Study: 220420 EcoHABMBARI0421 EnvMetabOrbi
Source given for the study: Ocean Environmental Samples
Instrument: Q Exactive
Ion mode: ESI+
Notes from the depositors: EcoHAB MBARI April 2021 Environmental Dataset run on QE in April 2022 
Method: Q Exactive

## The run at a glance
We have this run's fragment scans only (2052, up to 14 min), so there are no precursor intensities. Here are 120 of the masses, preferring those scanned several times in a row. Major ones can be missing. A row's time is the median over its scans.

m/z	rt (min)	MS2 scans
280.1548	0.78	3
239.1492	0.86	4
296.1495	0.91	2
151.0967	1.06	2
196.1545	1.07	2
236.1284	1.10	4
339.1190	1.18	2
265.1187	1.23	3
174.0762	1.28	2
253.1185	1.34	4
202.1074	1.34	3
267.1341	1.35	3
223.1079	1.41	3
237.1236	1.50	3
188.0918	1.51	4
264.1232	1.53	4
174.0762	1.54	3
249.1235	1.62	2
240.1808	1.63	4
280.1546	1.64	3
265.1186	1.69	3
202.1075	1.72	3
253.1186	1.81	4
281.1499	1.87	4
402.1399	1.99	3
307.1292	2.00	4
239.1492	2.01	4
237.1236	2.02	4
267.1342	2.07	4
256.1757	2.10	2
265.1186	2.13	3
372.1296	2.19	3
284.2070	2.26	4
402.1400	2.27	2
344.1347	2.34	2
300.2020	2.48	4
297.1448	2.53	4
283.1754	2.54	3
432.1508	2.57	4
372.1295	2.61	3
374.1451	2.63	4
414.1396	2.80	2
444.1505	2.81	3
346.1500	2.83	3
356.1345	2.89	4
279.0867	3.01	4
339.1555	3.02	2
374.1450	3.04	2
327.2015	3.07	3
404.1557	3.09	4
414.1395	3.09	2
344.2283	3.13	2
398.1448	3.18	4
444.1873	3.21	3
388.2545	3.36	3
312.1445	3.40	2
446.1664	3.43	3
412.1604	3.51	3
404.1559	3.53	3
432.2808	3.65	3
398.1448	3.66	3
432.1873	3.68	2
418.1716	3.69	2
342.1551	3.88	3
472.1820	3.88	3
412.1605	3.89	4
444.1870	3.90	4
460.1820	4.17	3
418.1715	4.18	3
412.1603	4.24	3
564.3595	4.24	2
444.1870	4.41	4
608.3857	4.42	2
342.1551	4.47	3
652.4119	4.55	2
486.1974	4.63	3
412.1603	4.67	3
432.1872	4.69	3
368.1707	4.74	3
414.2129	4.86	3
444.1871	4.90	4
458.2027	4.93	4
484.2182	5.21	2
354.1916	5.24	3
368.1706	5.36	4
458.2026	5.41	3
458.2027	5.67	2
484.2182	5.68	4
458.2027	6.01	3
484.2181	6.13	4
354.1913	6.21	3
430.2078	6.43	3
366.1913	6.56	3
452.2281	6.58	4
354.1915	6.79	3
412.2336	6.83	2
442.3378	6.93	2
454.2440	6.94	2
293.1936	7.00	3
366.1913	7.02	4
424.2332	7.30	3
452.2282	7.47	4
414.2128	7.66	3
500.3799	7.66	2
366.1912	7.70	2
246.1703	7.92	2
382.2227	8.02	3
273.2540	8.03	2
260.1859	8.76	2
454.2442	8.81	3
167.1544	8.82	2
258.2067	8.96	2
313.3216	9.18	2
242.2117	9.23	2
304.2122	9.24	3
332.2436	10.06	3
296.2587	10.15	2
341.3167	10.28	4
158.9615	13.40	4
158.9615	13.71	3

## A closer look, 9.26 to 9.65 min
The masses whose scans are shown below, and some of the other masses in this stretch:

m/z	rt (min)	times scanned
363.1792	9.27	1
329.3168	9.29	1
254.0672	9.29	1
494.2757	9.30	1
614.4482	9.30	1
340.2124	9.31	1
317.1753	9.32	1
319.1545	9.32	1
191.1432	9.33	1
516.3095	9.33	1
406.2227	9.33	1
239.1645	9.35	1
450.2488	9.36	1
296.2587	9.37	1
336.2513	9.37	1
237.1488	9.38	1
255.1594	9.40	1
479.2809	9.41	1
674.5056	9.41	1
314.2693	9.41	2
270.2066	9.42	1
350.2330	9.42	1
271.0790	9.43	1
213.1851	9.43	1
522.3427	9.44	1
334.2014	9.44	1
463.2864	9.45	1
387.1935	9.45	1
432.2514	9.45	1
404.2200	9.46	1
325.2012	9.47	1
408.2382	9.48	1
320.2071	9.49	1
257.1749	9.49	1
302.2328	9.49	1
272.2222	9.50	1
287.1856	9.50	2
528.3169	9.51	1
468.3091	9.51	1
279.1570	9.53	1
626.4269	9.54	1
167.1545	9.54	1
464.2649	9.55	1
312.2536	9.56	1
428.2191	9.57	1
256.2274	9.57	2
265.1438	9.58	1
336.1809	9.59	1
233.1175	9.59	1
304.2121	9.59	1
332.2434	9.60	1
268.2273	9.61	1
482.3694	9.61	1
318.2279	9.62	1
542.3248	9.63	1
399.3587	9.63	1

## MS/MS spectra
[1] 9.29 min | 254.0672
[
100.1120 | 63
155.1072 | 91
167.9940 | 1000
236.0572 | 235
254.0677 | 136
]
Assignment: Ion C12H16NOS2+, likely [M+H]+ of C12H15NOS2; structure open.
Assigned peaks:
- 167.9940: C7H6NS2+ (C5H10O lost)
- 236.0572: C12H14NS2+ (H2O lost)
- 254.0677: precursor

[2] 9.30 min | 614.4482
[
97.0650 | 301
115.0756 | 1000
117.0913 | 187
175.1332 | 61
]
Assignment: Ion C30H64NO11+, likely [M+NH4]+ of C30H60O11; structure open.
Assigned peaks:
- 97.0650: C6H9O+
- 115.0756: C6H11O2+
- 117.0913: C6H13O2+
- 175.1332: C9H19O3+
Structure candidates for C30H60O11 [M+NH4]+, most likely first:
- 0.14 CC(O)COC(C)COC(C)COC(C)COC(C)COC(C)COC(C)COC(C)COC(C)COCC1CO1 (in silico)
- 0.03 CC(CO)OCC(C)OCC(C)OCC(C)OCC(C)OCC(C)OCC(C)OCC(C)OCC(C)OCC1CO1 (in silico)
- 0.83 none of these

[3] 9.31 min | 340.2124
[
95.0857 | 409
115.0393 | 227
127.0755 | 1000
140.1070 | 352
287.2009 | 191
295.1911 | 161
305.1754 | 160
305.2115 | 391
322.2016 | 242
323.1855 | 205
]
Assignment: Composition C18H30NO5+; not identified further.
Assigned peaks:
- 95.0857: C7H11+
- 115.0393: C5H7O3+
- 127.0755: C7H11O2+
- 140.1070: C8H14NO+
- 295.1911: C17H27O4+ (CH3NO lost)
- 305.1754: C18H25O4+ (H2O + NH3 lost)
- 322.2016: C18H28NO4+ (H2O lost)
- 323.1855: C18H27O5+ (NH3 lost)

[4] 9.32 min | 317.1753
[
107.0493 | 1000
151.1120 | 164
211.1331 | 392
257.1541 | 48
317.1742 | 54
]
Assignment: Ion C19H25O4+, likely [M+H]+ of C19H24O4; structure open.
Assigned peaks:
- 107.0493: C7H7O+
- 151.1120: C10H15O+
- 211.1331: C12H19O3+
- 257.1541: C17H21O2+ (C2H4O2 lost)
- 317.1742: precursor

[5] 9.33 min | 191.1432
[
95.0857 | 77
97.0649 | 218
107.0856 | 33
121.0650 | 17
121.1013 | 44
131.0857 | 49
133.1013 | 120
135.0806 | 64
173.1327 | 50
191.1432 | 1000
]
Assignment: Composition C13H19O+; not identified further.
Assigned peaks:
- 95.0857: C7H11+ (C6H8O lost)
- 97.0649: C6H9O+ (C7H10 lost)
- 107.0856: C8H11+ (C5H8O lost)
- 121.0650: C8H9O+ (C5H10 lost)
- 121.1013: C9H13+ (C4H6O lost)
- 131.0857: C10H11+ (C3H8O lost)
- 133.1013: C10H13+ (C3H6O lost)
- 135.0806: C9H11O+ (C4H8 lost)
- 173.1327: C13H17+ (H2O lost)
- 191.1432: precursor

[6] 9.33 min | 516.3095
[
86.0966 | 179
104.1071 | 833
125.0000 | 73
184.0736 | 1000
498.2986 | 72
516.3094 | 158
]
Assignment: lysophosphatidylcholine; LPC 18:4; C26H46NO7P; [M+H]+.
Assigned peaks:
- 86.0966: C5H12N+
- 104.1071: C5H14NO+
- 125.0000: C2H6O4P+
- 184.0736: C5H15NO4P+
- 498.2986: C26H45NO6P+ (H2O lost)
- 516.3094: precursor

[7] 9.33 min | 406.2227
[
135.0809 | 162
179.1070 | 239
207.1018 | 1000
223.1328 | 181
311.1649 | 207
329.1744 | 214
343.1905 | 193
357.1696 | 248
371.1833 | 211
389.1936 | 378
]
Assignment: Ion C22H32NO6+, likely [M+NH4]+ of C22H28O6; structure open.
Assigned peaks:
- 135.0809: C9H11O+
- 179.1070: C11H15O2+
- 207.1018: C12H15O3+
- 223.1328: C13H19O3+
- 311.1649: C20H23O3+
- 329.1744: C20H25O4+ (C2H7NO2 lost)
- 343.1905: C21H27O4+ (CH5NO2 lost)
- 357.1696: C21H25O5+
Structure candidates for C22H28O6 [M+NH4]+, most likely first:
- 0.24 Quassin, COC1=CC(C)C2CC3OC(=O)CC4C(C)=C(OC)C(=O)C(C2(C)C1=O)C34C
- 0.76 none of these

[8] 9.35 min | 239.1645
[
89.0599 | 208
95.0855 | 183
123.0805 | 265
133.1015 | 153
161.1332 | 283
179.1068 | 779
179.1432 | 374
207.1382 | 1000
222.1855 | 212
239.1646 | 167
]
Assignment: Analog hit: Methyl jasmonate | CCC=CCC1C(=O)CCC1CC(=O)OC | [M+H]+ | delta +14.0157 | +CH2. (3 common, 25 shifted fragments) Formula C14H22O3, [M+H]+. Treat the relationship as a lead only.
Assigned peaks:
- 95.0855: C7H11+
- 123.0805: C8H11O+
- 133.1015: C10H13+
- 161.1332: C12H17+ (C2H6O3 lost)
- 179.1068: C11H15O2+ (C3H8O lost)
- 179.1432: C12H19O+ (C2H4O2 lost)
- 207.1382: C13H19O2+ (CH4O lost)
- 239.1646: precursor

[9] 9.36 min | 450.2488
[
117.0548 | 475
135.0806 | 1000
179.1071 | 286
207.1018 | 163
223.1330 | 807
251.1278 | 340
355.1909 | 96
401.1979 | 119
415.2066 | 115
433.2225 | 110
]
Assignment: Ion C24H36NO7+, likely [M+NH4]+ of C24H32O7; structure open.
Assigned peaks:
- 117.0548: C5H9O3+
- 135.0806: C9H11O+
- 179.1071: C11H15O2+
- 207.1018: C12H15O3+
- 223.1330: C13H19O3+
- 251.1278: C14H19O4+
- 355.1909: C22H27O4+
- 433.2225: C24H33O7+ (NH3 lost)

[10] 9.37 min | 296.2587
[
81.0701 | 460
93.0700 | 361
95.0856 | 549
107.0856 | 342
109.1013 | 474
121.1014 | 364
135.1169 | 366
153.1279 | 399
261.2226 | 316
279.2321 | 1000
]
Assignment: Composition C18H34NO2+; not identified further.
Assigned peaks:
- 81.0701: C6H9+
- 93.0700: C7H9+
- 95.0856: C7H11+
- 107.0856: C8H11+
- 109.1013: C8H13+
- 121.1014: C9H13+
- 135.1169: C10H15+
- 153.1279: C10H17O+
- 261.2226: C18H29O+ (H2O + NH3 lost)
- 279.2321: C18H31O2+ (NH3 lost)

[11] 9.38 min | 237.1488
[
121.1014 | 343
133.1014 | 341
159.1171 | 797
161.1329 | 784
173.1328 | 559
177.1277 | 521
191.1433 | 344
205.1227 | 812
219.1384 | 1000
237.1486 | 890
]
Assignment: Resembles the [M+H]+ spectrum of Damsin (C=C1C(=O)OC2C1CCC(C)C1CCC(=O)C12C, m/z 249.1485); the precursor differs by -C. 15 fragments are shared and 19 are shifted. Likely C14H20O3, observed as [M+H]+. The formula is firmer than the structure.
Assigned peaks:
- 121.1014: C9H13+
- 133.1014: C10H13+
- 159.1171: C12H15+ (C2H6O3 lost)
- 161.1329: C12H17+ (C2H4O3 lost)
- 173.1328: C13H17+ (CH2O2 + H2O lost)
- 177.1277: C12H17O+ (C2H4O2 lost)
- 191.1433: C13H19O+ (CH2O2 lost)
- 219.1384: C14H19O2+ (H2O lost)
- 237.1486: precursor

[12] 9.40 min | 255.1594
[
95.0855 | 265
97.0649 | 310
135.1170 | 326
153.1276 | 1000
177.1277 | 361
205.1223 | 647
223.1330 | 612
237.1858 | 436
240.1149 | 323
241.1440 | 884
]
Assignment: Composition C14H23O4+; not identified further.
Assigned peaks:
- 95.0855: C7H11+
- 97.0649: C6H9O+
- 135.1170: C10H15+
- 153.1276: C10H17O+
- 177.1277: C12H17O+ (C2H6O3 lost)
- 205.1223: C13H17O2+
- 223.1330: C13H19O3+ (CH4O lost)
- 241.1440: C13H21O4+ (CH2 lost)

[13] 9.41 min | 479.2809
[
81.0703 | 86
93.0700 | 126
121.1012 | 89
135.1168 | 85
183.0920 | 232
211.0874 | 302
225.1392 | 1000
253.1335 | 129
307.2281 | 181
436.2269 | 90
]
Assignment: Ion C31H35N4O+, likely [M+H]+ of C31H34N4O; structure open. A better scan would help confirm this.
Assigned peaks:
- 81.0703: C6H9+
- 93.0700: C7H9+
- 121.1012: C9H13+
- 135.1168: C10H15+
- 183.0920: C12H11N2+
- 211.0874: C13H11N2O+
- 225.1392: C15H17N2+
- 253.1335: C16H17N2O+

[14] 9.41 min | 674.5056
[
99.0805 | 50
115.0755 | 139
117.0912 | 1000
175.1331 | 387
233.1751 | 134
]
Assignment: Likely PPG (11), CC(O)COC(C)COC(C)COC(C)COC(C)COC(C)COC(C)COC(C)COC(C)COC(C)COC(C)CO (C33H68O12, [M+NH4]+).
Assigned peaks:
- 99.0805: C6H11O+
- 115.0755: C6H11O2+
- 117.0912: C6H13O2+
- 175.1331: C9H19O3+
- 233.1751: C12H25O4+
Structure candidates for C33H68O12 [M+NH4]+, most likely first:
- 0.71 PPG (11), CC(O)COC(C)COC(C)COC(C)COC(C)COC(C)COC(C)COC(C)COC(C)COC(C)COC(C)CO
- 0.29 none of these

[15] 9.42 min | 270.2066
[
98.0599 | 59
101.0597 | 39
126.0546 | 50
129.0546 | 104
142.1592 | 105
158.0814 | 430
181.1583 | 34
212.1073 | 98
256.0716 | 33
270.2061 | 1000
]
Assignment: Ion C15H28NO3+, likely [M+H]+ of C15H27NO3; structure open.
Assigned peaks:
- 98.0599: C5H8NO+
- 101.0597: C5H9O2+
- 126.0546: C6H8NO2+
- 129.0546: C6H9O3+
- 142.1592: C9H20N+
- 158.0814: C7H12NO3+
- 181.1583: C12H21O+ (C3H7NO2 lost)
- 270.2061: precursor

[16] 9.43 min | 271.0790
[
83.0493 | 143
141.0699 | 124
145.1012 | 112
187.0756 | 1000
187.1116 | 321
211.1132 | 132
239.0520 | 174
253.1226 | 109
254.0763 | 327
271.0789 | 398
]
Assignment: Neutral losses: CH4O to 239.0520. Candidate ion formulas, none certain: C16H15O2S+ 0.83. The first would be C16H14O2S as [M+H]+. Under C16H15O2S+: assigned ions: 239.0520 C15H11OS+, 187.0756 C12H11O2+, 141.0699 C11H9+, 83.0493 C5H7O+. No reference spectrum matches.

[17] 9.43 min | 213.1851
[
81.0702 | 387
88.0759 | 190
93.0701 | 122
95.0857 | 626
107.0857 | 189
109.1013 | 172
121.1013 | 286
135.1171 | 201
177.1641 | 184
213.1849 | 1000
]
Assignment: Ion C13H25O2+, likely [M+H]+ of C13H24O2; structure open.
Assigned peaks:
- 81.0702: C6H9+
- 93.0701: C7H9+
- 95.0857: C7H11+
- 107.0857: C8H11+
- 109.1013: C8H13+
- 135.1171: C10H15+
- 177.1641: C13H21+ (2 H2O lost)
- 213.1849: precursor

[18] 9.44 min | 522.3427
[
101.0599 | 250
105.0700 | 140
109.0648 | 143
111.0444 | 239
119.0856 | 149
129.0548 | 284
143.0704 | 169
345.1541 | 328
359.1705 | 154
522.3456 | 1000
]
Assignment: Small ions: 143.0704 C7H11O3+, 129.0548 C6H9O3+, 119.0856 C9H11+, 111.0444 C6H7O2+, 109.0648 C7H9O+, 105.0700 C8H9+, 101.0599 C5H9O2+. No confident formula. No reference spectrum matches.

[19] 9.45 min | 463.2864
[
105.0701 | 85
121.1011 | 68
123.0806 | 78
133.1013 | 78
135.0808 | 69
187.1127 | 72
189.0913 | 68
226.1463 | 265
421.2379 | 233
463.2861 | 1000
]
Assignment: Small ions: 135.0808 C9H11O+, 133.1013 C10H13+, 123.0806 C8H11O+, 121.1011 C9H13+, 105.0701 C8H9+. No confident formula. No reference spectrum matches.

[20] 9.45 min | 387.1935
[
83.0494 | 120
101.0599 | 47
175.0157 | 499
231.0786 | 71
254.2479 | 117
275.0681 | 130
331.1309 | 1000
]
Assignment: Ion C21H27N2O5+, likely [M+H]+ of C21H26N2O5; structure open.

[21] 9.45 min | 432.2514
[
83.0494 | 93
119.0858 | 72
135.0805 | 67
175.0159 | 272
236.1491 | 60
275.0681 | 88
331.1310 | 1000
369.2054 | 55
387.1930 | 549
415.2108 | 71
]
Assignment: Neutral losses: C2H7N to 387.1930. Small ions: 135.0805 C9H11O+, 119.0858 C9H11+, 83.0494 C5H7O+. Candidate ion formulas, none certain: C21H39NO6P+ 0.37. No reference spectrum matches.

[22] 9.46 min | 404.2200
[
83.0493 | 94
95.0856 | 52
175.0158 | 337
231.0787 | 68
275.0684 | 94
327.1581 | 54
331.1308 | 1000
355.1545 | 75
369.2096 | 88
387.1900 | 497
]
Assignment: Comes out with scan 20, and together they fit one molecule, C21H26N2O5, as [M+H]+ there and [M+NH4]+ here. Going by this scan only: Likely metal adduct ion.

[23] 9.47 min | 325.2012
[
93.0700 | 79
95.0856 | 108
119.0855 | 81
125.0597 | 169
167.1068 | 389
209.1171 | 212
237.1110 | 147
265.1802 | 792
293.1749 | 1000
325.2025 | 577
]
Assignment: Ion C18H29O5+, likely [M+H]+ of C18H28O5; structure open.
Assigned peaks:
- 93.0700: C7H9+
- 95.0856: C7H11+
- 119.0855: C9H11+
- 125.0597: C7H9O2+
- 167.1068: C10H15O2+
- 209.1171: C12H17O3+
- 265.1802: C16H25O3+ (C2H4O2 lost)
- 293.1749: C17H25O4+ (CH4O lost)
- 325.2025: precursor

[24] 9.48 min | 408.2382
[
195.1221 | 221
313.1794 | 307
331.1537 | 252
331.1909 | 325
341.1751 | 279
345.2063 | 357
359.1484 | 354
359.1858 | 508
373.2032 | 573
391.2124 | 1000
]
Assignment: [M+NH4]+ of C22H30O6; a weak lead is COc1c(C(C)C)c(O)c(O)c2c1C(OC)C1OC(=O)C23CCCC(C)(C)C13 or something close to it.
Assigned peaks:
- 195.1221: C8H19O5+
- 313.1794: C20H25O3+
- 331.1537: C19H23O5+
- 331.1909: C20H27O4+ (C2H7NO2 lost)
- 341.1751: C21H25O4+
- 345.2063: C21H29O4+ (CH5NO2 lost)
- 359.1858: C21H27O5+
- 391.2124: C22H31O6+ (NH3 lost)

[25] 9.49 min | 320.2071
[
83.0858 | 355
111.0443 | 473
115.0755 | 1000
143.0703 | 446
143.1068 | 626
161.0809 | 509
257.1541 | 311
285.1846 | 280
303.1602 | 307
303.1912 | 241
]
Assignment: Ion C15H30NO6+, likely [M+NH4]+ of C15H26O6; structure open.
Assigned peaks:
- 83.0858: C6H11+
- 111.0443: C6H7O2+
- 115.0755: C6H11O2+
- 143.0703: C7H11O3+
- 143.1068: C8H15O2+
- 161.0809: C7H13O4+

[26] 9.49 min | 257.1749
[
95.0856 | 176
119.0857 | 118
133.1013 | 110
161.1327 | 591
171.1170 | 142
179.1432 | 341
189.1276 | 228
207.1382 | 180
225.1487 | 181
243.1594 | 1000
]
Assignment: Composition C14H25O4+; not identified further.
Assigned peaks:
- 95.0856: C7H11+
- 119.0857: C9H11+
- 133.1013: C10H13+
- 161.1327: C12H17+
- 171.1170: C13H15+
- 179.1432: C12H19O+ (C2H6O3 lost)
- 189.1276: C13H17O+
- 207.1382: C13H19O2+
- 225.1487: C13H21O3+ (CH4O lost)
- 243.1594: C13H23O4+ (CH2 lost)

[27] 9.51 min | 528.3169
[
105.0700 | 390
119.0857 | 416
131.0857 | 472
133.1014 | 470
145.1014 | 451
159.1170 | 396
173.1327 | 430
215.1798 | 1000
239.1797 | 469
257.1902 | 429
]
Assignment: Ion formula probably C27H46NO9+.
Assigned peaks:
- 105.0700: C8H9+
- 119.0857: C9H11+
- 131.0857: C10H11+
- 133.1014: C10H13+
- 145.1014: C11H13+
- 159.1170: C12H15+
- 173.1327: C13H17+
- 215.1798: C16H23+
- 239.1797: C18H23+
- 257.1902: C18H25O+

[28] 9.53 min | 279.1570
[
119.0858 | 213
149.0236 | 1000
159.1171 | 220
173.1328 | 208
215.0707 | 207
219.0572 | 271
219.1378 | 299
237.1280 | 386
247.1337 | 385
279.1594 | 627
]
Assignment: No confident formula. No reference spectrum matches.

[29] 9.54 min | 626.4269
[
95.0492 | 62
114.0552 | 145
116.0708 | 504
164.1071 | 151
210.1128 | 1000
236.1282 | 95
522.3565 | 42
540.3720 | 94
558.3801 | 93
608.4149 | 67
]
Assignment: Small ions: 164.1071 C10H14NO+, 116.0708 C5H10NO2+, 114.0552 C5H8NO2+, 95.0492 C6H7O+. No confident formula. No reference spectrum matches.

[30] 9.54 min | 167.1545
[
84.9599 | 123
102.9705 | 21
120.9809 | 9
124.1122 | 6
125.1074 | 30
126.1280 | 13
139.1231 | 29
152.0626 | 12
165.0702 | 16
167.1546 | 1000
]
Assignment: Ion formula probably C10H19N2+. This spectrum alone may not be enough to confirm it.

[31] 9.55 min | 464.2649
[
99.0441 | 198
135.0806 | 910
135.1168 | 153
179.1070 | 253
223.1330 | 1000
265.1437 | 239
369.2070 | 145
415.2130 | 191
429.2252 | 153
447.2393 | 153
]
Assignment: Ion C25H38NO7+, likely [M+NH4]+ of C25H34O7; structure open.
Assigned peaks:
- 99.0441: C5H7O2+
- 135.0806: C9H11O+
- 135.1168: C10H15+
- 179.1070: C11H15O2+
- 223.1330: C13H19O3+
- 265.1437: C15H21O4+
- 369.2070: C23H29O4+
- 415.2130: C24H31O6+
- 447.2393: C25H35O7+ (NH3 lost)
Structure candidates for C25H34O7 [M+NH4]+, most likely first:
- 0.15 Atranone B, COC1=C(C(C)C)C2CC=C(C)C3OC(C)(O)C4C(=O)OC(=C(C)CCC2(C)OC1=O)C34
- 0.07 COCC(O)COc1ccc(C(C)(C)c2ccc(OCC(COC)OC(C)=O)cc2)cc1 (in silico)
- 0.78 none of these

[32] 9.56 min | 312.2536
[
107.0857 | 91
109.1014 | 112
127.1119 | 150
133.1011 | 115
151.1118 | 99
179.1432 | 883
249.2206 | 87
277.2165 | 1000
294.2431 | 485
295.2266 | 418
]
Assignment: Composition C18H34NO3+; not identified further. Class: Hydroxy acids and derivatives.
Assigned peaks:
- 107.0857: C8H11+
- 109.1014: C8H13+
- 127.1119: C8H15O+
- 133.1011: C10H13+
- 151.1118: C10H15O+
- 179.1432: C12H19O+
- 277.2165: C18H29O2+ (H2O + NH3 lost)
- 294.2431: C18H32NO2+ (H2O lost)
- 295.2266: C18H31O3+ (NH3 lost)

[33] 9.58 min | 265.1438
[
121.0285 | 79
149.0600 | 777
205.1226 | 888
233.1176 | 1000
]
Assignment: Composition C15H21O4+; not identified further.
Assigned peaks:
- 121.0285: C7H5O2+
- 149.0600: C9H9O2+
- 205.1226: C13H17O2+ (C2H4O2 lost)
- 233.1176: C14H17O3+ (CH4O lost)

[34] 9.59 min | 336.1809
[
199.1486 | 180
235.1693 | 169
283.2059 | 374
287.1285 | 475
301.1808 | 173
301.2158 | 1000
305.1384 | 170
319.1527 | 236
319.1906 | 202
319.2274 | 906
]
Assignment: Ion C18H26NO5+, likely [M+NH4]+ of C18H22O5; structure open. Some main peaks are unassigned, so the spectrum may be mixed.

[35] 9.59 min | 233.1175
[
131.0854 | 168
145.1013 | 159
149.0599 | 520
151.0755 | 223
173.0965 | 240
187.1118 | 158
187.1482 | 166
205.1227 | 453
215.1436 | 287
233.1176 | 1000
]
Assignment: Composition C14H17O3+; not identified further.
Assigned peaks:
- 131.0854: C10H11+
- 145.1013: C11H13+ (C3H4O3 lost)
- 149.0599: C9H9O2+ (C5H8O lost)
- 151.0755: C9H11O2+ (C5H6O lost)
- 173.0965: C12H13O+ (C2H4O2 lost)
- 187.1118: C13H15O+ (CH2O2 lost)
- 205.1227: C13H17O2+ (CO lost)
- 233.1176: precursor

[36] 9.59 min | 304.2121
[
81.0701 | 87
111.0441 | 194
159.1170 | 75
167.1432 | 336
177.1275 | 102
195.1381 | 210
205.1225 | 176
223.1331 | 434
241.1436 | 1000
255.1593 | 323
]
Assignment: Composition C15H30NO5+; not identified further.
Assigned peaks:
- 81.0701: C6H9+
- 111.0441: C6H7O2+
- 159.1170: C12H15+
- 167.1432: C11H19O+
- 177.1275: C12H17O+
- 195.1381: C12H19O2+
- 205.1225: C13H17O2+
- 223.1331: C13H19O3+
- 241.1436: C13H21O4+
- 255.1593: C14H23O4+

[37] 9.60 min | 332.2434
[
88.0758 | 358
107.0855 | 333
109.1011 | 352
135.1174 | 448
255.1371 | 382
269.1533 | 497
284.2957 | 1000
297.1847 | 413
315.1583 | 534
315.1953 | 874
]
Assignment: Ion formula probably C17H34NO5+.

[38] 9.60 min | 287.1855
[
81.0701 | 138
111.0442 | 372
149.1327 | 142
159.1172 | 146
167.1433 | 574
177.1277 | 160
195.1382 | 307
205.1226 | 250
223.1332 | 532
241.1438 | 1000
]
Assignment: Ion C15H27O5+, likely [M+H]+ of C15H26O5; structure open.
Assigned peaks:
- 81.0701: C6H9+
- 111.0442: C6H7O2+
- 149.1327: C11H17+
- 159.1172: C12H15+
- 167.1433: C11H19O+
- 177.1277: C12H17O+
- 195.1382: C12H19O2+ (C3H8O3 lost)
- 205.1226: C13H17O2+
- 223.1332: C13H19O3+
- 241.1438: C13H21O4+ (C2H6O lost)

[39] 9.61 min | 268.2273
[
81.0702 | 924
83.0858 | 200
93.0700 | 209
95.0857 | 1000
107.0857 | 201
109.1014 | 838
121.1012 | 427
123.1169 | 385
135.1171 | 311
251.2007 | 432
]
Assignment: Composition C16H30NO2+; not identified further.
Assigned peaks:
- 81.0702: C6H9+
- 83.0858: C6H11+
- 93.0700: C7H9+
- 95.0857: C7H11+
- 107.0857: C8H11+
- 109.1014: C8H13+
- 121.1012: C9H13+
- 123.1169: C9H15+
- 135.1171: C10H15+
- 251.2007: C16H27O2+ (NH3 lost)

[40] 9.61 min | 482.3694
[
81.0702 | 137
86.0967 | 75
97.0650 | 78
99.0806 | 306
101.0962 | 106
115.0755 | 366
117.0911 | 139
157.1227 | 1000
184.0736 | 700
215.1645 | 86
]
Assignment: Small ions: 157.1227 C9H17O2+, 117.0911 C6H13O2+, 115.0755 C6H11O2+, 101.0962 C6H13O+, 99.0806 C6H11O+, 97.0650 C6H9O+, 86.0967 C5H12N+, 81.0702 C6H9+. No confident formula. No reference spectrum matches.

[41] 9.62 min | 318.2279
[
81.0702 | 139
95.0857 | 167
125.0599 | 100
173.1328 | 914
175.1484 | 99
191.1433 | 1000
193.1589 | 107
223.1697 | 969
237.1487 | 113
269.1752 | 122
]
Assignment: Composition C16H32NO5+; not identified further.
Assigned peaks:
- 81.0702: C6H9+
- 95.0857: C7H11+
- 125.0599: C7H9O2+
- 173.1328: C13H17+
- 175.1484: C13H19+
- 191.1433: C13H19O+
- 193.1589: C13H21O+
- 223.1697: C14H23O2+
- 237.1487: C14H21O3+
- 269.1752: C15H25O4+

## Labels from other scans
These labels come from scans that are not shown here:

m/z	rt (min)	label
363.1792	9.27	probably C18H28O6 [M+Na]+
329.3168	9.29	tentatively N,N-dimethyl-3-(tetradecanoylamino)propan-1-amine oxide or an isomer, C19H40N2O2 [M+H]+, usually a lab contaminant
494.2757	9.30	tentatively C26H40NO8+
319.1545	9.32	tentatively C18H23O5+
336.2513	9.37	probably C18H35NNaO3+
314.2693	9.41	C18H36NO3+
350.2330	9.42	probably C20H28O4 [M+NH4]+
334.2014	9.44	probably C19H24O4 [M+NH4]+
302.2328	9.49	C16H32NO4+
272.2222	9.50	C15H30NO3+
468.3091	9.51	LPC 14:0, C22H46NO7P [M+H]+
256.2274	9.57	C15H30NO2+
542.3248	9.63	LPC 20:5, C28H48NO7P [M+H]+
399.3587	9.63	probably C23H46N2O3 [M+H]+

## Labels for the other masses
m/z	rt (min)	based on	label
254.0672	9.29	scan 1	probably C12H15NOS2 [M+H]+
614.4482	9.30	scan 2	probably C30H60O11 [M+NH4]+
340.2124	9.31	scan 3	C18H30NO5+
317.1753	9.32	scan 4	probably C19H24O4 [M+H]+
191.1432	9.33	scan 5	C13H19O+
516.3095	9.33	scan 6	LPC 18:4, C26H46NO7P [M+H]+
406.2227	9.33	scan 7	probably C22H28O6 [M+NH4]+
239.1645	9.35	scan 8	probably C14H22O3 [M+H]+
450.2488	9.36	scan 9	probably C24H32O7 [M+NH4]+
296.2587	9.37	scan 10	C18H34NO2+
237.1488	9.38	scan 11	probably C14H20O3 [M+H]+
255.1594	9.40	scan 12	C14H23O4+
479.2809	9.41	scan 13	probably C31H34N4O [M+H]+
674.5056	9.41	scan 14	likely PPG (11), C33H68O12 [M+NH4]+, usually a lab contaminant
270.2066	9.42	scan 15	probably C15H27NO3 [M+H]+
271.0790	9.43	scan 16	unlabelled
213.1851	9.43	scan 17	probably C13H24O2 [M+H]+
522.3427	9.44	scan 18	unlabelled
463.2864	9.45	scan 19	unlabelled
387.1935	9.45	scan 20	probably C21H26N2O5 [M+H]+
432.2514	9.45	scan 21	unlabelled
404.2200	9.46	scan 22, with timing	probably [M+NH4]+ of the molecule that gives 387.1935 (C21H26N2O5)
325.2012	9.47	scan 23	probably C18H28O5 [M+H]+
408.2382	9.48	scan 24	tentatively COc1c(C(C)C)c(O)c(O)c2c1C(OC)C1OC(=O)C23CCCC(C)(C)C13 or an isomer, C22H30O6 [M+NH4]+
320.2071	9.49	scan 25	probably C15H26O6 [M+NH4]+
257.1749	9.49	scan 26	C14H25O4+
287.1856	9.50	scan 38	probably C15H26O5 [M+H]+
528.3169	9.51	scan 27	tentatively C27H46NO9+
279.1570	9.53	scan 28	unlabelled
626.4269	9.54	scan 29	unlabelled
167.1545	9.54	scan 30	tentatively C10H19N2+
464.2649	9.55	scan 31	probably C25H34O7 [M+NH4]+
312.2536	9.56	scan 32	C18H34NO3+
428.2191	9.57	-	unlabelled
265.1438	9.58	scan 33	C15H21O4+
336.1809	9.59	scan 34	probably C18H22O5 [M+NH4]+ (the spectrum may be mixed)
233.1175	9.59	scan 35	C14H17O3+
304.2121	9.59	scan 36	C15H30NO5+
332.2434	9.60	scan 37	tentatively C17H34NO5+
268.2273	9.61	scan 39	C16H30NO2+
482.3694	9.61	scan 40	unlabelled
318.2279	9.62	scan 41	C16H32NO5+

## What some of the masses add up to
- At 9.45 min, 2 masses probably come from one molecule, C21H26N2O5: 387.1935 [M+H]+ and 404.2200 [M+NH4]+.